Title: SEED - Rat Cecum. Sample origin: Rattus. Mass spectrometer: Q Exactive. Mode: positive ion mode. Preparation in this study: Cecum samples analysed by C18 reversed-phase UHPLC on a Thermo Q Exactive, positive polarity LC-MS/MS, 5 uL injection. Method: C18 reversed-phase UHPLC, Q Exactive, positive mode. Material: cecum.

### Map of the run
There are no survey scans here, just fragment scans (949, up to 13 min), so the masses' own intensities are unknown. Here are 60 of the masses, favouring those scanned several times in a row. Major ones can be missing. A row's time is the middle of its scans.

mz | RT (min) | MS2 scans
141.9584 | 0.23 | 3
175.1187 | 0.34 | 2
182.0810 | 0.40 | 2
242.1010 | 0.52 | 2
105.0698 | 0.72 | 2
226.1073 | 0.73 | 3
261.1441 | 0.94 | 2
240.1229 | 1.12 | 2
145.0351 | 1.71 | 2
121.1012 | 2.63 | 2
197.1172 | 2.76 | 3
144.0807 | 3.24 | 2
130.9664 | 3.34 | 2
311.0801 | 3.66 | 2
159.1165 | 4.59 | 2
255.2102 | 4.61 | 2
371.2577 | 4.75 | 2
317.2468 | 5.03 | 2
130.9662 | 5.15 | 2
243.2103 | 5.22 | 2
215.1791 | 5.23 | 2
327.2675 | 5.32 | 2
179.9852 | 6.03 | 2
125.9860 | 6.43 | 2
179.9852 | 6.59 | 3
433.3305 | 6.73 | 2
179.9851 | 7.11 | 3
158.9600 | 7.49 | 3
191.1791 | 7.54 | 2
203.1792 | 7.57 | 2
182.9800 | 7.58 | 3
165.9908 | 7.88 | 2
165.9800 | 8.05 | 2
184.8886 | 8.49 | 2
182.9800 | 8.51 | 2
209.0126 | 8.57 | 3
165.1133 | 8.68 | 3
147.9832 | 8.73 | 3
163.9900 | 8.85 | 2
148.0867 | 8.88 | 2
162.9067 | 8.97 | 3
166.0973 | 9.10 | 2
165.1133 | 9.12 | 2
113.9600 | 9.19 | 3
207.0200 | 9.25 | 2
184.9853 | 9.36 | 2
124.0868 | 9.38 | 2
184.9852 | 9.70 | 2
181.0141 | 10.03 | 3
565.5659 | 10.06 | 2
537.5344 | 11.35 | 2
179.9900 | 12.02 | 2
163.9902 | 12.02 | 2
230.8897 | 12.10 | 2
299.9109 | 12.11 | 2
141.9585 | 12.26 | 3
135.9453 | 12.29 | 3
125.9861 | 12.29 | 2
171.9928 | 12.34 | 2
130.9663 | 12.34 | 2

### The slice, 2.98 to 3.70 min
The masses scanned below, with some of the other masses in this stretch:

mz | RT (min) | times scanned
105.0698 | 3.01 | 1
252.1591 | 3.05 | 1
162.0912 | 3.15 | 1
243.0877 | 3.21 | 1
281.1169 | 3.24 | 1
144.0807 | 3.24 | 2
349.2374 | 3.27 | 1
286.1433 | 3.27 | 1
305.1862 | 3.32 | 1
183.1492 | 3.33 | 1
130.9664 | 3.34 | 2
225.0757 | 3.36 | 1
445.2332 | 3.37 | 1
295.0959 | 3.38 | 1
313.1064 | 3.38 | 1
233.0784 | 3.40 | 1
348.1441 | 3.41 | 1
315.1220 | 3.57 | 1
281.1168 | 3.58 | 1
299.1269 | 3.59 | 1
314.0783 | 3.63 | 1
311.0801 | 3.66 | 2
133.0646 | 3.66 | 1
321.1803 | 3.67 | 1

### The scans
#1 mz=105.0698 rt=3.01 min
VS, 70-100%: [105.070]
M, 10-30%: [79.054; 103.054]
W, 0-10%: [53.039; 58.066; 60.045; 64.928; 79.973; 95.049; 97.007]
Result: Composition C8H9+; not identified further.
Assigned peaks:
53.039 C4H5+ loss of C4H4
79.054 C6H7+ loss of C2H2
105.070 C8H9+ precursor

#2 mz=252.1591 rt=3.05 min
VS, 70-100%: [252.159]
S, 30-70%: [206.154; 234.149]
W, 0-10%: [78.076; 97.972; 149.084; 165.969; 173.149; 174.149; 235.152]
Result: C14H22NO3+; most likely C14H21NO3 as [M+H]+. No structure assigned.
Ranked candidates for C14H21NO3 [M+H]+:
CC(C)CC(NCCc1ccc(O)cc1)C(=O)O (0.10)
8-(5-hydroxy-6-methyl-2-pyridinyl)octanoic acid, Cc1nc(CCCCCCCC(=O)O)ccc1O (0.06)
2-[(2-hydroxy-2-phenylethyl)amino]-4-methylpentanoic acid, CC(C)CC(NCC(O)c1ccccc1)C(=O)O (0.05)
something else (0.79)
Assigned peaks:
206.154 C13H20NO+ loss of CH2O2
234.149 C14H20NO2+ loss of H2O
252.159 C14H22NO3+ precursor

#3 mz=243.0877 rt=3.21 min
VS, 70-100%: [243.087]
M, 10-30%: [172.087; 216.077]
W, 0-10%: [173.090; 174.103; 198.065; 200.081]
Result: Best structure, with high confidence: lumichrome, Cc1cc2nc3[nH]c(=O)[nH]c(=O)c3nc2cc1C (C12H10N4O2, [M+H]+).
Ranked candidates for C12H10N4O2 [M+H]+:
lumichrome, Cc1cc2nc3[nH]c(=O)[nH]c(=O)c3nc2cc1C (0.95)
something else (0.05)
Assigned peaks:
172.087 C10H10N3+ loss of C2HNO2
198.065 C11H8N3O+ loss of CH3NO
200.081 C11H10N3O+ loss of HNCO
216.077 C11H10N3O2+ loss of HCN
243.087 C12H11N4O2+ precursor

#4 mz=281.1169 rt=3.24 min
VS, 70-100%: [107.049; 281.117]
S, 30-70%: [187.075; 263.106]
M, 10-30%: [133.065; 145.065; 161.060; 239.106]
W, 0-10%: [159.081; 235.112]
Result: Composition C18H17O3+; not identified further.
Assigned peaks:
107.049 C7H7O+ loss of C11H10O2
133.065 C9H9O+ loss of C9H8O2
145.065 C10H9O+ loss of C8H8O2
159.081 C11H11O+ loss of C7H6O2
161.060 C10H9O2+ loss of C8H8O
187.075 C12H11O2+ loss of C6H6O
235.112 C17H15O+ loss of CH2O2
239.106 C16H15O2+ loss of C2H2O
263.106 C18H15O2+ loss of H2O
281.117 C18H17O3+ precursor

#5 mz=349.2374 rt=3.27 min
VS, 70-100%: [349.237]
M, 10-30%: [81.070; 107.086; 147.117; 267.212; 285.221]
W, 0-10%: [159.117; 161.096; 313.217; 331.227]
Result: Composition C21H33O4+; not identified further.
Ranked candidates for C21H32O4 [M+H]+:
CC12CC(C(=O)O)=C(O)CC1CCC1C2CCC2(C)C1CCC2(C)O (0.14)
CC(=O)C1(O)CCC2C3CCC4CC(O)CCC4(C)C3C(=O)CC21C (0.13)
CC1CC2C3CCC4CC(O)CCC4(C)C3C(=O)CC2(C)C1C(=O)O (0.07)
CC12CCC(O)CC1=CCC1C2CCC2(C)C(C(O)C(=O)O)CCC12 (0.04)
something else (0.62)
Assigned peaks:
81.070 C6H9+
107.086 C8H11+
147.117 C11H15+
159.117 C12H15+ loss of C9H18O4
161.096 C11H13O+ loss of C10H20O3
285.221 C20H29O+ loss of CH2O2 + H2O
331.227 C21H31O3+ loss of H2O
349.237 C21H33O4+ precursor

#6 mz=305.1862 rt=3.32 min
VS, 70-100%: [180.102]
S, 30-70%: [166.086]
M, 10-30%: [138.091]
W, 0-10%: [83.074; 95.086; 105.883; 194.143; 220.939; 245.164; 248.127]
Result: Composition C17H25N2O3+; not identified further.
Assigned peaks:
95.086 C7H11+
138.091 C8H12NO+ loss of C9H13NO2
166.086 C9H12NO2+ loss of C8H13NO
180.102 C10H14NO2+ loss of C7H11NO
245.164 C15H21N2O+ loss of C2H4O2
248.127 C14H18NO3+ loss of C3H7N

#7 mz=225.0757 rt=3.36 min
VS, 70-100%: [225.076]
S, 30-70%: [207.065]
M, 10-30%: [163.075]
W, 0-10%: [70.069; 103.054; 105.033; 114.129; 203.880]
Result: C11H13O5+; most likely C11H12O5 as [M+H]+. No structure assigned.
Assigned peaks:
103.054 C8H7+ loss of C3H6O5
105.033 C7H5O+ loss of C4H8O4
163.075 C10H11O2+ loss of CH2O3
207.065 C11H11O4+ loss of H2O
225.076 C11H13O5+ precursor

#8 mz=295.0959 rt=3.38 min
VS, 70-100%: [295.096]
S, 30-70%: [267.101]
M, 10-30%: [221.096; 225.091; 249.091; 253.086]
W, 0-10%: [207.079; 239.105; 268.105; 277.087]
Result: Composition C18H15O4+; not identified further.
Assigned peaks:
207.079 C15H11O+ loss of C3H4O3
221.096 C16H13O+ loss of C2H2O3
225.091 C15H13O2+ loss of C3H2O2
249.091 C17H13O2+ loss of CH2O2
253.086 C16H13O3+ loss of C2H2O
267.101 C17H15O3+ loss of CO
277.087 C18H13O3+ loss of H2O
295.096 C18H15O4+ precursor

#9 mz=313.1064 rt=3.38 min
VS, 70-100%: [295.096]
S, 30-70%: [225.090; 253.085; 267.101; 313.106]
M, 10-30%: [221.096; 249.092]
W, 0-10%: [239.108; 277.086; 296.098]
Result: C18H17O5+; most likely C18H16O5 as [M+H]+. No structure assigned.
Assigned peaks:
221.096 C16H13O+ loss of C2H4O4
225.090 C15H13O2+ loss of C3H4O3
249.092 C17H13O2+ loss of CH2O2 + H2O
253.085 C16H13O3+ loss of C2H4O2
267.101 C17H15O3+ loss of CH2O2
277.086 C18H13O3+ loss of 2 H2O
295.096 C18H15O4+ loss of H2O
313.106 C18H17O5+ precursor

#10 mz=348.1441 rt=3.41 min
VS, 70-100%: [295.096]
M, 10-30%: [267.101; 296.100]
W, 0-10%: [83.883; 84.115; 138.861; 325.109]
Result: C18H22NO6+; most likely C18H18O6 as [M+NH4]+. No structure assigned.
Assigned peaks:
267.101 C17H15O3+
295.096 C18H15O4+ loss of 2 H2O + NH3

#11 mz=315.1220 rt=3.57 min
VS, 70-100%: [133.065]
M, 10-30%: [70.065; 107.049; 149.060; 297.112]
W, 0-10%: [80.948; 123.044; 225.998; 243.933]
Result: Formula only (level 4): C18H18O5, [M+H]+.
Assigned peaks:
107.049 C7H7O+
123.044 C7H7O2+ loss of C11H12O3
133.065 C9H9O+ loss of C9H10O4
149.060 C9H9O2+ loss of C9H10O3
297.112 C18H17O4+ loss of H2O

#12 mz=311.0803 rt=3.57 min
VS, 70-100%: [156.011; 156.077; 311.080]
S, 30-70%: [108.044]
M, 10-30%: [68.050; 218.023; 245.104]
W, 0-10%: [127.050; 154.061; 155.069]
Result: [M+H]+, C12H14N4O4S, COc1cc(NS(=O)(=O)c2ccc(N)cc2)nc(OC)n1, Sulfadimethoxine [level 2].
Assigned peaks:
108.044 C6H6NO+
127.050 C5H7N2O2+ loss of C7H8N2O2S
154.061 C6H8N3O2+ (*Nc1cc(OC)nc(OC)n1)
156.011 C6H6NO2S+ (*S(=O)(=O)c1ccc(N)cc1)
156.077 C6H10N3O2+ (*Nc1cc(OC)nc(OC)n1)
218.023 C6H8N3O4S+ (*S(=O)(=O)Nc1cc(OC)nc(OC)n1)
245.104 C12H13N4O2+ loss of H2O2S
311.080 C12H15N4O4S+ precursor

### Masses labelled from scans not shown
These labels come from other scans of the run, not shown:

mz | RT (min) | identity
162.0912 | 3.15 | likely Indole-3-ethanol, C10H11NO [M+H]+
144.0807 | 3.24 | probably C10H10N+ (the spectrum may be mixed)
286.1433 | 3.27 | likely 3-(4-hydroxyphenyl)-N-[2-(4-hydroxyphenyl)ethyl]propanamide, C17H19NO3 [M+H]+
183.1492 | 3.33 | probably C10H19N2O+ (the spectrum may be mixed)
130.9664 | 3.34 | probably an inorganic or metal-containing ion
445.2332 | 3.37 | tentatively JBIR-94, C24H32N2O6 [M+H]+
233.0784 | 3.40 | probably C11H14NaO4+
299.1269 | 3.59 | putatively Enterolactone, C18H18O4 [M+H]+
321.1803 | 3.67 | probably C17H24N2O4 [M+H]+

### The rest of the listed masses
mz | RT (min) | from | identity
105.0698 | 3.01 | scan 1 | C8H9+
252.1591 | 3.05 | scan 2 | probably C14H21NO3 [M+H]+
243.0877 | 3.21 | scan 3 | lumichrome, C12H10N4O2 [M+H]+
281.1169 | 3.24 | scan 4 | C18H17O3+
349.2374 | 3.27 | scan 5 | C21H33O4+
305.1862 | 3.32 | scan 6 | C17H25N2O3+
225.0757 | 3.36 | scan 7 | probably C11H12O5 [M+H]+
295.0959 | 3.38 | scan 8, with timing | probably [M+H-H2O]+ of the molecule that gives 313.1064 (C18H16O5)
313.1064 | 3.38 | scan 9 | probably C18H16O5 [M+H]+
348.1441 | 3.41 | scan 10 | probably C18H18O6 [M+NH4]+
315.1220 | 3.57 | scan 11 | probably C18H18O5 [M+H]+
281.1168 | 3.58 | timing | probably [M+H-H2O]+ of the molecule that gives 299.1269 (putatively Enterolactone)
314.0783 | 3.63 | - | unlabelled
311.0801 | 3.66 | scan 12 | putatively Sulfadimethoxine, C12H14N4O4S [M+H]+, often an added standard
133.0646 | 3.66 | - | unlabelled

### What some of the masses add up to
- At 3.38 min, 2 masses probably come from one molecule, C18H16O5: 313.1064 [M+H]+ and 295.0959 [M+H-H2O]+.
- At 3.59 min, 2 masses probably come from one molecule, putatively Enterolactone (C18H18O4): 299.1269 [M+H]+ and 281.1168 [M+H-H2O]+.